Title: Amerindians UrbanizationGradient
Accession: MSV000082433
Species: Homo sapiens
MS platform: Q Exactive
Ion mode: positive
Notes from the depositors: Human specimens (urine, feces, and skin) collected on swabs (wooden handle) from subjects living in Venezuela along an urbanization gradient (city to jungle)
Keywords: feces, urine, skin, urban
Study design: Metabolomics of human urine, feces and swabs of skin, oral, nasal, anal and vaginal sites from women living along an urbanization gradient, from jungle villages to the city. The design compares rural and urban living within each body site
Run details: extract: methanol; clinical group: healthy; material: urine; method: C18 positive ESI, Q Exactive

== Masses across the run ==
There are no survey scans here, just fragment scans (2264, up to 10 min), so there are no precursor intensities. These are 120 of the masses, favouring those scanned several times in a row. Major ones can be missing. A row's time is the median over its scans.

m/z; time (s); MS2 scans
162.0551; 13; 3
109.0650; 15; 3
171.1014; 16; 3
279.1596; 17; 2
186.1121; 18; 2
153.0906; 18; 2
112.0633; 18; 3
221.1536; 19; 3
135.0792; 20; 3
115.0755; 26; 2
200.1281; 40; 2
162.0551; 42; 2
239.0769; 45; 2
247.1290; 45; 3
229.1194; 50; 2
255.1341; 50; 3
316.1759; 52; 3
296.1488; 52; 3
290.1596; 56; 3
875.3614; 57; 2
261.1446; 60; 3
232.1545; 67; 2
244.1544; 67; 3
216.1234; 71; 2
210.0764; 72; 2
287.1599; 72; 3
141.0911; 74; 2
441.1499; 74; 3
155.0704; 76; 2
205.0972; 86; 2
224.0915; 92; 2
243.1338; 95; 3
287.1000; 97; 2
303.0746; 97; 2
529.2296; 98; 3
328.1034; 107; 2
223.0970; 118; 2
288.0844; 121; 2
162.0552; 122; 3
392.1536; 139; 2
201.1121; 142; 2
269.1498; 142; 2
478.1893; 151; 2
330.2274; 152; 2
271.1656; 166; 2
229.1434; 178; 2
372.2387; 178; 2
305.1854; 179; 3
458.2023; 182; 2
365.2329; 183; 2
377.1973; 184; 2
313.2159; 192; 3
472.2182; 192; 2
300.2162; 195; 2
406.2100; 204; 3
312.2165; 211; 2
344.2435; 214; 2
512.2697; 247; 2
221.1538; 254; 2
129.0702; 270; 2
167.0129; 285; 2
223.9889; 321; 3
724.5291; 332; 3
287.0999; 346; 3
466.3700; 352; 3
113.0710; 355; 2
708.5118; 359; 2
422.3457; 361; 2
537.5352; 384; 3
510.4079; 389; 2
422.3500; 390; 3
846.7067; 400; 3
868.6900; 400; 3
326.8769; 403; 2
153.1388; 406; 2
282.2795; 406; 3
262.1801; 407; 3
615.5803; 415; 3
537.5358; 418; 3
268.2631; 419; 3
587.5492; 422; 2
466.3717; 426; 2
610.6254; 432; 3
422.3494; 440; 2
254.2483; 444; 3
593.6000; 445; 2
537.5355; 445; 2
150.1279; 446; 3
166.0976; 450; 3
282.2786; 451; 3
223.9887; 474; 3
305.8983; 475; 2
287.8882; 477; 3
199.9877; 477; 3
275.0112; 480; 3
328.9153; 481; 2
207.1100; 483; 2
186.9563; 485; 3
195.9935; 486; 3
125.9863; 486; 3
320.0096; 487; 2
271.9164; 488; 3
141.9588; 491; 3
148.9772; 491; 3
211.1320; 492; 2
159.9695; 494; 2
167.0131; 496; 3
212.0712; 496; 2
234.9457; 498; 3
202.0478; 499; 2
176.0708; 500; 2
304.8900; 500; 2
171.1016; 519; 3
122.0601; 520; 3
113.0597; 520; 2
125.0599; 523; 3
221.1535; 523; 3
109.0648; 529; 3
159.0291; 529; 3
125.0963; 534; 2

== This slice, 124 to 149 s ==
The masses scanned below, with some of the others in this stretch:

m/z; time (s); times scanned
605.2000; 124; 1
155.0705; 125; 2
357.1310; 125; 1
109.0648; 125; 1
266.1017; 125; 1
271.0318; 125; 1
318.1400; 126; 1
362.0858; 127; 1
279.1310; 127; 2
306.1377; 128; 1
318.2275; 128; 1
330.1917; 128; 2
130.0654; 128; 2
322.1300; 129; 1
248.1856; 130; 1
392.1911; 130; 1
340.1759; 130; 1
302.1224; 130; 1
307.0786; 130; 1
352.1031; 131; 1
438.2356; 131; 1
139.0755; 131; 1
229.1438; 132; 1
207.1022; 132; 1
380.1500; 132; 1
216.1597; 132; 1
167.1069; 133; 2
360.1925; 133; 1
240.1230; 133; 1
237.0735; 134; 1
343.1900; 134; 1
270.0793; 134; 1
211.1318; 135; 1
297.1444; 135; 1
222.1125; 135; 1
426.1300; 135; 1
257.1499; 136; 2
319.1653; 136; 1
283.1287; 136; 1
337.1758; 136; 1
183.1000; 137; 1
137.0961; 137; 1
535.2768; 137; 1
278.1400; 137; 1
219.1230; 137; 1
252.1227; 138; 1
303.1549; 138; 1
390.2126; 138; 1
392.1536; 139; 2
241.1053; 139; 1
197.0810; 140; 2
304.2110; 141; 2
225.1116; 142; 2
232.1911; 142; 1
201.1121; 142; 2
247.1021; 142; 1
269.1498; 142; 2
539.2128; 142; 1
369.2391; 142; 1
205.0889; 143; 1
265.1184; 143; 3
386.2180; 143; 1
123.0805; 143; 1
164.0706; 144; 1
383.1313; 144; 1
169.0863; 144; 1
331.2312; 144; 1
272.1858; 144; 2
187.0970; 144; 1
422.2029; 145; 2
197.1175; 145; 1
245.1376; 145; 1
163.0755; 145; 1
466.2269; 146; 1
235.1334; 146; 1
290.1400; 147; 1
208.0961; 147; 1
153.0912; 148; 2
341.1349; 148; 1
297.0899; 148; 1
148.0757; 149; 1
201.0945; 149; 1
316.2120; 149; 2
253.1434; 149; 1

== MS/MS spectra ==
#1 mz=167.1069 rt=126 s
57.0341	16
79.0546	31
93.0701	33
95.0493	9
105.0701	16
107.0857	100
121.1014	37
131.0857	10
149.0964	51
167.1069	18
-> The ion is C10H15O2+. May be an in-source fragment.
Fragment ions:
  167.1069 C10H15O2+ (precursor)
  149.0964 C10H13O+ loss of H2O
  131.0857 C10H11+ loss of 2 H2O
  121.1014 C9H13+ loss of CH2O2
  107.0857 C8H11+ loss of C2H4O2
  105.0701 C8H9+ loss of C2H6O2
  95.0493 C6H7O+ loss of C4H8O
  93.0701 C7H9+ loss of C3H6O2
  79.0546 C6H7+ loss of C4H8O2
  57.0341 C3H5O+

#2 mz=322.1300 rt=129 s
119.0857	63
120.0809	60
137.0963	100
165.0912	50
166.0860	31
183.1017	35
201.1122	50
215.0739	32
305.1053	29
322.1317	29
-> C13H24NO6S+; most likely C13H23NO6S as [M+H]+. No structure assigned. Class: Carboxylic acids and derivatives.
Fragment ions:
  322.1317 C13H24NO6S+ (precursor)
  305.1053 C13H21O6S+ loss of NH3
  215.0739 C10H15O3S+
  201.1122 C10H17O4+
  183.1017 C10H15O3+
  166.0860 C9H12NO2+
  165.0912 C10H13O2+
  137.0963 C9H13O+
  120.0809 C8H10N+
  119.0857 C9H11+
Possible structures for C13H23NO6S [M+H]+ (probability):
  NC(CSC(CCCCCCC(=O)O)CC(=O)O)C(=O)O (in silico) 13%
  other 87%

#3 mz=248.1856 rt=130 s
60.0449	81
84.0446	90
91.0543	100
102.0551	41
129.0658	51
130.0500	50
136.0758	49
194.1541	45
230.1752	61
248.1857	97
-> A weak lead: SPB 12:1;O4, C12H25NO4, [M+H]+.
Fragment ions:
  248.1857 C12H26NO4+ (precursor)
  230.1752 C12H24NO3+ loss of H2O
  194.1541 C12H20NO+ loss of 3 H2O
  136.0758 C8H10NO+
  130.0500 C5H8NO3+
  102.0551 C4H8NO2+
  91.0543 C7H7+
  84.0446 C4H6NO+
  60.0449 C2H6NO+

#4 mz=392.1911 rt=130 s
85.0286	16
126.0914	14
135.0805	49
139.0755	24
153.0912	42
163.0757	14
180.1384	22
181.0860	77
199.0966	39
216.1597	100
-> Ion formula probably C17H30NO9+.
Fragment ions:
  216.1597 C11H22NO3+
  199.0966 C10H15O4+
  181.0860 C10H13O3+
  180.1384 C11H18NO+
  163.0757 C10H11O2+
  153.0912 C9H13O2+
  139.0755 C8H11O2+
  135.0805 C9H11O+
  126.0914 C7H12NO+
  85.0286 C4H5O2+

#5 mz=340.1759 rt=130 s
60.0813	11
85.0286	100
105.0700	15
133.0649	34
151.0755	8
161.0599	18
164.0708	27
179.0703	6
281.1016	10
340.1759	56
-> A weak lead: CAR 10:4;O2, C17H25NO6, [M+H]+.
Fragment ions:
  340.1759 C17H26NO6+ (precursor)
  281.1016 C14H17O6+ loss of C3H9N
  179.0703 C10H11O3+
  164.0708 C9H10NO2+
  161.0599 C10H9O2+
  151.0755 C9H11O2+
  133.0649 C9H9O+
  105.0700 C8H9+
  85.0286 C4H5O2+
  60.0813 C3H10N+

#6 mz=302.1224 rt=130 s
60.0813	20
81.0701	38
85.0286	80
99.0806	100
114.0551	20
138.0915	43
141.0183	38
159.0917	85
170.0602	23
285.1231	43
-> Ion formula probably C13H20NO7+.
Fragment ions:
  170.0602 C11H8NO+
  141.0183 C6H5O4+
  99.0806 C6H11O+
  85.0286 C4H5O2+
  81.0701 C6H9+

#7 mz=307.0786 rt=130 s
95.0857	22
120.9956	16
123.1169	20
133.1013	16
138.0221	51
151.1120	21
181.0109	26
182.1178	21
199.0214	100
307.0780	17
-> C13H16NaO7+; most likely C13H16O7 as [M+Na]+. No structure assigned. Another ion of the same compound would help confirm this.
Fragment ions:
  307.0780 C13H16NaO7+ (precursor)
  199.0214 C6H8NaO6+
  181.0109 C6H6NaO5+
  151.1120 C10H15O+
  133.1013 C10H13+
  123.1169 C9H15+
  95.0857 C7H11+

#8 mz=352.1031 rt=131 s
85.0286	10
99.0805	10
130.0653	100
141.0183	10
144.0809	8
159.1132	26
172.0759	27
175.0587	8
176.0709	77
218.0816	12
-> C16H18NO8+; most likely C16H17NO8 as [M+H]+. No structure assigned.
Fragment ions:
  218.0816 C12H12NO3+
  176.0709 C10H10NO2+
  172.0759 C11H10NO+
  144.0809 C10H10N+
  141.0183 C6H5O4+
  130.0653 C9H8N+
  99.0805 C6H11O+
  85.0286 C4H5O2+
Possible structures for C16H17NO8 [M+H]+ (probability):
  O=C(O)Cc1cn(C2OC(C(=O)O)C(O)C(O)C2O)c2ccccc12 (in silico) 19%
  Indolylacetylglucuronide, O=C(Cc1c[nH]c2ccccc12)OC1OC(C(=O)O)C(O)C(O)C1O 4%
  other 77%

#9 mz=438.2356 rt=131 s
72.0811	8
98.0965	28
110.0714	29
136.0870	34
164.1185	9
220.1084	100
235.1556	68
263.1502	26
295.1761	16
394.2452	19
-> Precursor loses CO2 to 394.2452, C8H13NO5 to 235.1556. By mass alone: 136.0870 C7H10N3+, 98.0965 C6H12N+, 72.0811 C4H10N+. No confident formula. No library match.

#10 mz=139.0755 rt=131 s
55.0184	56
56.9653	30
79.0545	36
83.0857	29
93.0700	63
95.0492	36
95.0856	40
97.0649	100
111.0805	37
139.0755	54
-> The ion is C8H11O2+.
Fragment ions:
  139.0755 C8H11O2+ (precursor)
  111.0805 C7H11O+ loss of CO
  97.0649 C6H9O+ loss of C2H2O
  95.0856 C7H11+ loss of CO2
  95.0492 C6H7O+ loss of C2H4O
  93.0700 C7H9+ loss of CH2O2
  83.0857 C6H11+ loss of C2O2
  79.0545 C6H7+ loss of C2H4O2
  55.0184 C3H3O+ loss of C5H8O

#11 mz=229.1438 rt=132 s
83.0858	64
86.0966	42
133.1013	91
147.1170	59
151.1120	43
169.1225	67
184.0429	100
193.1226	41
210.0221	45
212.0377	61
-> Precursor loses 2 H2O to 193.1226, C2H4O2 to 169.1225, C6H10O4 to 83.0858. By mass alone: 151.1120 C10H15O+, 86.0966 C5H12N+, 83.0858 C6H11+. Often a marker: 86.0966 (leucine or isoleucine immonium); isomers are possible. No confident formula. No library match.

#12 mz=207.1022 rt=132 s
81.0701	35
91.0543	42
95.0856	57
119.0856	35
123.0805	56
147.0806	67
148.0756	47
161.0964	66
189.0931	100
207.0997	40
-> Precursor loses CH2O2 to 161.0964, C2H4O2 to 147.0806. By mass alone: 119.0856 C9H11+, 95.0856 C7H11+, 91.0543 C7H7+, 81.0701 C6H9+. Often a marker: 91.0543 (benzyl or tropylium); isomers are possible. No confident formula. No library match.

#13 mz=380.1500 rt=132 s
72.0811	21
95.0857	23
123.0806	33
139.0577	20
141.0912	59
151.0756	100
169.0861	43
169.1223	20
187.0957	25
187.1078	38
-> By mass alone: 95.0857 C7H11+, 72.0811 C4H10N+. No confident formula. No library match.

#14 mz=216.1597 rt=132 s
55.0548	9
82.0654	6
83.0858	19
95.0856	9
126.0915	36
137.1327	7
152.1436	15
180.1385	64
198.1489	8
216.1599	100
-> The ion is C11H22NO3+.
Fragment ions:
  216.1599 C11H22NO3+ (precursor)
  198.1489 C11H20NO2+ loss of H2O
  180.1385 C11H18NO+ loss of 2 H2O
  152.1436 C10H18N+ loss of CH2O2 + H2O
  137.1327 C10H17+ loss of CH5NO3
  126.0915 C7H12NO+ loss of C4H10O2
  95.0856 C7H11+
  83.0858 C6H11+
  82.0654 C5H8N+
  55.0548 C4H7+

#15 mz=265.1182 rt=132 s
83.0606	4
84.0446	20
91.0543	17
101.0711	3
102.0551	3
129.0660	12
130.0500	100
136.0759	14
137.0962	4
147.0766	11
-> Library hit: Phenylacetylglutamine; C13H16N2O4; [M+H]+; NC(=O)CCC(NC(=O)Cc1ccccc1)C(=O)O.
Fragment ions:
  147.0766 C5H11N2O3+
  136.0759 C8H10NO+
  130.0500 C5H8NO3+
  129.0660 C5H9N2O2+
  102.0551 C4H8NO2+
  101.0711 C4H9N2O+
  91.0543 C7H7+ benzyl/tropylium
  84.0446 C4H6NO+
  83.0606 C4H7N2+

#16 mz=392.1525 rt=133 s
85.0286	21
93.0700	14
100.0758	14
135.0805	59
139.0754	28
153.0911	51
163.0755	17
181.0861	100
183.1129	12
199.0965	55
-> By mass alone: 93.0700 C7H9+, 85.0286 C4H5O2+. No confident formula. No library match.

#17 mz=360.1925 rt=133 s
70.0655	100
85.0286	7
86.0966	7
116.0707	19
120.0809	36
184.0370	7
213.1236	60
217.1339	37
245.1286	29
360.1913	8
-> [M+H]+ of C19H25N3O4; probably Phe-Pro-Pro, NC(Cc1ccccc1)C(=O)N1CCCC1C(=O)N1CCCC1C(=O)O or a near isomer.
Fragment ions:
  360.1913 C19H26N3O4+ (precursor)
  245.1286 C14H17N2O2+
  217.1339 C13H17N2O+
  213.1236 C10H17N2O3+
  120.0809 C8H10N+
  116.0707 C5H10NO2+
  86.0966 C5H12N+
  85.0286 C4H5O2+
  70.0655 C4H8N+

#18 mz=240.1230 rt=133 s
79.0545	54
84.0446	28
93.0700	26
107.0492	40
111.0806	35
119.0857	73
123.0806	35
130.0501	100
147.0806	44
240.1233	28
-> The ion is C12H18NO4+. Class: Carboxylic acids and derivatives.
Fragment ions:
  240.1233 C12H18NO4+ (precursor)
  147.0806 C10H11O+ loss of C2H7NO3
  130.0501 C5H8NO3+
  123.0806 C8H11O+
  119.0857 C9H11+
  111.0806 C7H11O+
  107.0492 C7H7O+
  93.0700 C7H9+
  84.0446 C4H6NO+
  79.0545 C6H7+

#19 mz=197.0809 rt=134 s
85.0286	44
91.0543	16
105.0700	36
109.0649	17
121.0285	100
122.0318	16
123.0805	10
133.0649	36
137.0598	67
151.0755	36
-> The ion is C10H13O4+.
Fragment ions:
  151.0755 C9H11O2+ loss of CH2O2
  137.0598 C8H9O2+ loss of C2H4O2
  133.0649 C9H9O+ loss of CH2O2 + H2O
  123.0805 C8H11O+ loss of C2H2O3
  121.0285 C7H5O2+ loss of C3H8O2
  109.0649 C7H9O+ loss of C3H4O3
  105.0700 C8H9+ loss of C2H4O4
  91.0543 C7H7+
  85.0286 C4H5O2+

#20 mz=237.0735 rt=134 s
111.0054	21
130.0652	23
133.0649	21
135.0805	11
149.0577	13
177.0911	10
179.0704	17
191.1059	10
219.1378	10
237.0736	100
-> Ion formula probably C10H14NaO5+.
Fragment ions:
  237.0736 C10H14NaO5+ (precursor)
  179.0704 C10H11O3+
  149.0577 C7H10NaO2+ loss of C3H4O3
  135.0805 C9H11O+
  133.0649 C9H9O+
  111.0054 C3H4NaO3+

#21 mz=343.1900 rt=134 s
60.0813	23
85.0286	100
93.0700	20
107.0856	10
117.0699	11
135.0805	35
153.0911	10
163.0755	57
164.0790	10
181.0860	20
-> By mass alone: 117.0699 C9H9+, 107.0856 C8H11+, 93.0700 C7H9+, 85.0286 C4H5O2+, 60.0813 C3H10N+. Often a marker: 85.0286 (the acylcarnitine marker); isomers are possible. No confident formula. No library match.

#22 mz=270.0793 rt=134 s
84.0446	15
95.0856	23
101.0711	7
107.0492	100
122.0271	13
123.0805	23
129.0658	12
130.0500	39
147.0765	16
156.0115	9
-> C12H16NO4S+; most likely C12H15NO4S as [M+H]+. No structure assigned.
Fragment ions:
  156.0115 C6H6NO2S+
  130.0500 C5H8NO3+
  123.0805 C8H11O+
  122.0271 C3H8NO2S+
  107.0492 C7H7O+
  95.0856 C7H11+
  84.0446 C4H6NO+

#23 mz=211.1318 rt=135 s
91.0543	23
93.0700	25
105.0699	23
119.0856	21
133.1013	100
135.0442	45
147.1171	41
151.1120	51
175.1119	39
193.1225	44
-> The ion is C12H19O3+.
Fragment ions:
  193.1225 C12H17O2+ loss of H2O
  175.1119 C12H15O+ loss of 2 H2O
  151.1120 C10H15O+ loss of C2H4O2
  147.1171 C11H15+ loss of CH2O2 + H2O
  133.1013 C10H13+ loss of C2H6O3
  119.0856 C9H11+ loss of C3H8O3
  105.0699 C8H9+
  93.0700 C7H9+
  91.0543 C7H7+

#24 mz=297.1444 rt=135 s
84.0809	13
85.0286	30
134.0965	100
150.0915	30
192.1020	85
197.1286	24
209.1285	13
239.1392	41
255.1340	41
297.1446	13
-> C14H21N2O5+; most likely C14H20N2O5 as [M+H]+. No structure assigned. Class: Carboxylic acids and derivatives.
Fragment ions:
  297.1446 C14H21N2O5+ (precursor)
  255.1340 C12H19N2O4+ loss of C2H2O
  239.1392 C12H19N2O3+ loss of C2H2O2
  209.1285 C11H17N2O2+ loss of C3H4O3
  197.1286 C10H17N2O2+
  192.1020 C11H14NO2+
  150.0915 C9H12NO+
  134.0965 C9H12N+
  85.0286 C4H5O2+
  84.0809 C5H10N+

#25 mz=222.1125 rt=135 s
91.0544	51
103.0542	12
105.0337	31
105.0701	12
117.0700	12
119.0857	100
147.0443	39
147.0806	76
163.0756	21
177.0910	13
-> The ion is C12H16NO3+.
Fragment ions:
  177.0910 C11H13O2+ loss of CH3NO
  163.0756 C10H11O2+ loss of C2H5NO
  147.0806 C10H11O+ loss of C2H5NO2
  147.0443 C9H7O2+ loss of C3H9NO
  119.0857 C9H11+
  117.0700 C9H9+
  105.0701 C8H9+
  105.0337 C7H5O+
  103.0542 C8H7+
  91.0544 C7H7+

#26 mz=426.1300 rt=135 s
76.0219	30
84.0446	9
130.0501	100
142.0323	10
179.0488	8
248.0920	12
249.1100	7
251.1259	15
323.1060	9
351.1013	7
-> By mass alone: 130.0501 C5H8NO3+, 84.0446 C4H6NO+. No confident formula. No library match.

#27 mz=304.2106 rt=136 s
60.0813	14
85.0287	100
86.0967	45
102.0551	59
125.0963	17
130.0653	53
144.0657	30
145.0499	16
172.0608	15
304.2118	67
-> Level 3: CAR 8:0;O | C15H29NO5 | [M+H]+.
Fragment ions:
  304.2118 C15H30NO5+ (precursor)
  145.0499 C6H9O4+
  144.0657 C6H10NO3+
  130.0653 C9H8N+
  125.0963 C8H13O+
  102.0551 C4H8NO2+
  86.0967 C5H12N+
  85.0287 C4H5O2+
  60.0813 C3H10N+

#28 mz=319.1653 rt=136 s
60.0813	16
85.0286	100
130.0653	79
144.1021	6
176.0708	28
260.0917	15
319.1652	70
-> Likely C[N+](C)(C)CC(CC(=O)[O-])OC(=O)Cc1c[nH]c2ccccc12 (C17H22N2O4, [M+H]+).
Fragment ions:
  319.1652 C17H23N2O4+ (precursor)
  260.0917 C14H14NO4+ loss of C3H9N
  176.0708 C10H10NO2+
  144.1021 C7H14NO2+
  130.0653 C9H8N+ indolylmethyl (quinolinium)
  85.0286 C4H5O2+ acylcarnitine marker
  60.0813 C3H10N+ protonated trimethylamine
Possible structures for C17H22N2O4 [M+H]+ (probability):
  C[N+](C)(C)CC(CC(=O)[O-])OC(=O)Cc1c[nH]c2ccccc12 72%
  other 28%

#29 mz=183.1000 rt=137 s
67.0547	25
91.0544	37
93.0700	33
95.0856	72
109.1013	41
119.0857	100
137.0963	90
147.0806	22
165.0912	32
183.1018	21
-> By mass alone: 119.0857 C9H11+, 109.1013 C8H13+, 95.0856 C7H11+, 93.0700 C7H9+, 91.0544 C7H7+. Often a marker: 91.0544 (benzyl or tropylium); isomers are possible. No confident formula. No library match.

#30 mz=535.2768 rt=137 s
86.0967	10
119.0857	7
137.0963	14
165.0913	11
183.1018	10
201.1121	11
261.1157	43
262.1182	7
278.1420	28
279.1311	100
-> By mass alone: 119.0857 C9H11+, 86.0967 C5H12N+. No confident formula. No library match.

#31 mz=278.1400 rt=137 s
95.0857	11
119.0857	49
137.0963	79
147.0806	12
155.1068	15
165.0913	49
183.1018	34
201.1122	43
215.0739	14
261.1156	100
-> C12H24NO4S+; most likely C12H20O4S as [M+NH4]+. No structure assigned.
Fragment ions:
  261.1156 C12H21O4S+ loss of NH3
  215.0739 C10H15O3S+
  201.1122 C10H17O4+ loss of C2H7NS
  183.1018 C10H15O3+
  165.0913 C10H13O2+
  155.1068 C9H15O2+
  147.0806 C10H11O+
  137.0963 C9H13O+
  119.0857 C9H11+
  95.0857 C7H11+

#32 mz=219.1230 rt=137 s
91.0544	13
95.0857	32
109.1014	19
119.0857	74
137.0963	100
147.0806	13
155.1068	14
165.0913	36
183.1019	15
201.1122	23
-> [M+H]+ of C10H18O5; a weak lead is 4-hydroxydecanedioic acid, O=C(O)CCCCCC(O)CCC(=O)O or something close to it.
Fragment ions:
  201.1122 C10H17O4+ loss of H2O
  183.1019 C10H15O3+ loss of 2 H2O
  165.0913 C10H13O2+ loss of 3 H2O
  155.1068 C9H15O2+ loss of CH2O2 + H2O
  147.0806 C10H11O+
  137.0963 C9H13O+
  119.0857 C9H11+
  109.1014 C8H13+
  95.0857 C7H11+
  91.0544 C7H7+

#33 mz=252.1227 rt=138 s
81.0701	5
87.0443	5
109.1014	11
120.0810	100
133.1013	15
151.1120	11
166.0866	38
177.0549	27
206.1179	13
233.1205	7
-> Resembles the [M+H]+ spectrum of Phe-C4:0 (CCCC(=O)NC(Cc1ccccc1)C(=O)O, m/z 236.1281); the precursor differs by +O. So [M+H]+ of C13H17NO4. The link is tentative.
Fragment ions:
  206.1179 C12H16NO2+ loss of CH2O2
  177.0549 C10H9O3+ loss of C3H9NO
  166.0866 C9H12NO2+ loss of C4H6O2
  151.1120 C10H15O+
  133.1013 C10H13+
  120.0810 C8H10N+
  109.1014 C8H13+
  87.0443 C4H7O2+
  81.0701 C6H9+

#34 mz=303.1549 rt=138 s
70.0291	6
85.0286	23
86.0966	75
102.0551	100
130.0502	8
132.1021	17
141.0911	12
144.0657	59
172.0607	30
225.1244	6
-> C13H23N2O6+; most likely C13H22N2O6 as [M+H]+. No structure assigned.
Fragment ions:
  225.1244 C11H17N2O3+ loss of C2H6O3
  172.0607 C7H10NO4+
  144.0657 C6H10NO3+
  141.0911 C8H13O2+
  132.1021 C6H14NO2+
  130.0502 C5H8NO3+
  102.0551 C4H8NO2+
  86.0966 C5H12N+
  85.0286 C4H5O2+
  70.0291 C3H4NO+

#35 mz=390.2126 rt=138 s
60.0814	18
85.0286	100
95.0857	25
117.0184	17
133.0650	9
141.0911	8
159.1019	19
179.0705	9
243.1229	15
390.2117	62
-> A weak lead: CAR 11:2;O4, C18H31NO8, [M+H]+.
Fragment ions:
  390.2117 C18H32NO8+ (precursor)
  243.1229 C12H19O5+
  179.0705 C10H11O3+
  159.1019 C8H15O3+
  141.0911 C8H13O2+
  133.0650 C9H9O+
  117.0184 C4H5O4+
  95.0857 C7H11+
  85.0286 C4H5O2+
  60.0814 C3H10N+

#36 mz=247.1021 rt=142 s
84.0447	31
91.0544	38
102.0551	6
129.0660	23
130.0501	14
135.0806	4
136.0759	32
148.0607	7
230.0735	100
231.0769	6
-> By mass alone: 130.0501 C5H8NO3+, 129.0660 C5H9N2O2+, 102.0551 C4H8NO2+, 84.0447 C4H6NO+. Often a marker: 84.0447 (glutamate or glutamine fragment); isomers are possible. No confident formula. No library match.

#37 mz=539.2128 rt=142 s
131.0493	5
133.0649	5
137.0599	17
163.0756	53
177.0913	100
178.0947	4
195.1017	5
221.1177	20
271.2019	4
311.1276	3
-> C26H35O12+; most likely C26H34O12 as [M+H]+. No structure assigned.
Fragment ions:
  221.1177 C13H17O3+
  195.1017 C11H15O3+
  177.0913 C11H13O2+
  163.0756 C10H11O2+
  137.0599 C8H9O2+
  133.0649 C9H9O+
  131.0493 C9H7O+

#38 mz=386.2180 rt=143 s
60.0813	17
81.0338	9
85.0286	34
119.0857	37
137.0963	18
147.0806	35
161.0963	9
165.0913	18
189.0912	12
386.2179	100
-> C19H32NO7+; most likely C19H31NO7 as [M+H]+. No structure assigned.
Fragment ions:
  386.2179 C19H32NO7+ (precursor)
  189.0912 C12H13O2+
  165.0913 C10H13O2+
  161.0963 C11H13O+
  147.0806 C10H11O+
  137.0963 C9H13O+
  119.0857 C9H11+
  85.0286 C4H5O2+
  81.0338 C5H5O+
  60.0813 C3H10N+

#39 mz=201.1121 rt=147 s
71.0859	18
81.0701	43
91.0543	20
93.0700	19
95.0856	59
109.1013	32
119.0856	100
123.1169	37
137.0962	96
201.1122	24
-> Comes out with scan 32, and together they fit one molecule, C10H18O5, as [M+H]+ there and [M+H-H2O]+ here. That would make the ion C10H17O4+.
Fragment ions:
  201.1122 C10H17O4+ (precursor)
  137.0962 C9H13O+ loss of CH2O2 + H2O
  123.1169 C9H15+ loss of CH2O4
  119.0856 C9H11+
  109.1013 C8H13+ loss of C2H4O4
  95.0856 C7H11+
  93.0700 C7H9+
  91.0543 C7H7+
  81.0701 C6H9+
  71.0859 C5H11+

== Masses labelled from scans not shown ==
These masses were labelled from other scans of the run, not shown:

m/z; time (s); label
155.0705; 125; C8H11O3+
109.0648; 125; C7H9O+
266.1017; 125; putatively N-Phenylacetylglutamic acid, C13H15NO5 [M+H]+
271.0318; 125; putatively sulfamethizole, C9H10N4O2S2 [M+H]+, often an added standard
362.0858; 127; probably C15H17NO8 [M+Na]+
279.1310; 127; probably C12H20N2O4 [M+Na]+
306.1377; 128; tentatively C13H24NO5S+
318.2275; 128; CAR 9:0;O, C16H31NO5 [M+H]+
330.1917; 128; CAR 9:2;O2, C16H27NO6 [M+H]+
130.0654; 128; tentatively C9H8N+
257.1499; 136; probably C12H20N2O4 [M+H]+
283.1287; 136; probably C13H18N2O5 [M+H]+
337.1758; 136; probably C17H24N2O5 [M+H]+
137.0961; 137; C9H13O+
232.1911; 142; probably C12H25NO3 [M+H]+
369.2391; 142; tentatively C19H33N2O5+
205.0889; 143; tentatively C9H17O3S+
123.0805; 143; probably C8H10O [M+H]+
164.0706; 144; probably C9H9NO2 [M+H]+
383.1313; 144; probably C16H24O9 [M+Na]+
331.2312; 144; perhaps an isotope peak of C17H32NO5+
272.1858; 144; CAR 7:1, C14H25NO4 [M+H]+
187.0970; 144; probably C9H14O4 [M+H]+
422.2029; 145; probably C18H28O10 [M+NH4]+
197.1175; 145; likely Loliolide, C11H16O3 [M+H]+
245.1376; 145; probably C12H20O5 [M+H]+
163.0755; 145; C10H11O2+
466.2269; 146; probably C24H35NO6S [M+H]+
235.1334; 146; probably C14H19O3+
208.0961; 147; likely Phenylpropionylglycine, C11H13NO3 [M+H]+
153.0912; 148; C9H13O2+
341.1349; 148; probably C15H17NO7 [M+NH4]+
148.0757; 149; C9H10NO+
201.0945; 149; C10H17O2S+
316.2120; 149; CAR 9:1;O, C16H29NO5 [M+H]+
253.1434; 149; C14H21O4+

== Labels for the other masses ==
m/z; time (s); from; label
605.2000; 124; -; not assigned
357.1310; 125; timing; probably [M+NH4]+ of the molecule that gives 362.0858 (C15H17NO8)
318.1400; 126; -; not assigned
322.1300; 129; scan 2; probably C13H23NO6S [M+H]+
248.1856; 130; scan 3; tentatively SPB 12:1;O4, C12H25NO4 [M+H]+
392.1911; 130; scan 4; tentatively C17H30NO9+
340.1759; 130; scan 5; tentatively CAR 10:4;O2, C17H25NO6 [M+H]+
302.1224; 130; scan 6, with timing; probably [M+NH4]+ of the molecule that gives 307.0786 (C13H16O7)
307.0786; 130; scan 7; probably C13H16O7 [M+Na]+
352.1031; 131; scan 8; probably C16H17NO8 [M+H]+
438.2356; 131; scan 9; not assigned
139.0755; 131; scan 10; C8H11O2+
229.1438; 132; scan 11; not assigned
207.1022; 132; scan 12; not assigned
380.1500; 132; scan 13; not assigned
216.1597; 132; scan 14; C11H22NO3+
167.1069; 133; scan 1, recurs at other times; C10H15O2+ (perhaps background, or a peak's tail)
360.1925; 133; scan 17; likely Phe-Pro-Pro or an isomer, C19H25N3O4 [M+H]+
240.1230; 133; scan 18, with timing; probably [M+H-NH3]+ of the molecule that gives 257.1499 (C12H20N2O4)
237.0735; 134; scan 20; tentatively C10H14NaO5+
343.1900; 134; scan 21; not assigned
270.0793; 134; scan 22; probably C12H15NO4S [M+H]+
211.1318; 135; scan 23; C12H19O3+
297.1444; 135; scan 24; probably C14H20N2O5 [M+H]+
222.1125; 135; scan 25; C12H16NO3+
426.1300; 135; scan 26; not assigned
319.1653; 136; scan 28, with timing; likely C[N+](C)(C)CC(CC(=O)[O-])OC(=O)Cc1c[nH]c2ccccc12, C17H22N2O4 [M+H]+, though it may just be [M+H-H2O]+ of the molecule that gives 337.1758 (C17H24N2O5)
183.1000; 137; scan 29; not assigned
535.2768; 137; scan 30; not assigned
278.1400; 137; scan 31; probably C12H20O4S [M+NH4]+
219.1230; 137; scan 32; tentatively 4-hydroxydecanedioic acid or an isomer, C10H18O5 [M+H]+
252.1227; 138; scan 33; probably C13H17NO4 [M+H]+
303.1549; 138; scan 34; probably C13H22N2O6 [M+H]+
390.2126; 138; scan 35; tentatively CAR 11:2;O4, C18H31NO8 [M+H]+
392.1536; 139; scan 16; not assigned
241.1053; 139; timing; probably [M+Na]+ of the molecule that gives 219.1230 (tentatively 4-hydroxydecanedioic acid or an isomer)
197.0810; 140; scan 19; C10H13O4+
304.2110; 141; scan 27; CAR 8:0;O, C15H29NO5 [M+H]+
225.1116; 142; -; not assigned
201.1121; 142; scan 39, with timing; probably [M+H-H2O]+ of the molecule that gives 219.1230 (tentatively 4-hydroxydecanedioic acid or an isomer)
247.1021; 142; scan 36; not assigned
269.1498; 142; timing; probably [M+NH4]+ of the molecule that gives 252.1227 (C13H17NO4)
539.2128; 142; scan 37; probably C26H34O12 [M+H]+
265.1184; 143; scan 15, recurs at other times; putatively Phenylacetylglutamine, C13H16N2O4 [M+H]+ (perhaps background, or a peak's tail)
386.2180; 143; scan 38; probably C19H31NO7 [M+H]+
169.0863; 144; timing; probably [M+H-H2O]+ of the molecule that gives 187.0970 (C9H14O4)
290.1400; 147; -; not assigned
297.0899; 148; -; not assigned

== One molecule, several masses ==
- At 127 s, 2 masses probably come from one molecule, C15H17NO8: 362.0858 [M+Na]+ and 357.1310 [M+NH4]+.
- At 130 s, 2 masses probably come from one molecule, C13H16O7: 307.0786 [M+Na]+ and 302.1224 [M+NH4]+.
- At 136 s, 2 masses probably come from one molecule, C12H20N2O4: 257.1499 [M+H]+ and 240.1230 [M+H-NH3]+.
- At 137 s, 3 masses probably come from one molecule, tentatively 4-hydroxydecanedioic acid or an isomer (C10H18O5): 219.1230 [M+H]+, 241.1053 [M+Na]+ and 201.1121 [M+H-H2O]+.
- At 138 s, 2 masses probably come from one molecule, C13H17NO4: 252.1227 [M+H]+ and 269.1498 [M+NH4]+.
- At 144 s, 2 masses probably come from one molecule, C9H14O4: 187.0970 [M+H]+ and 169.0863 [M+H-H2O]+.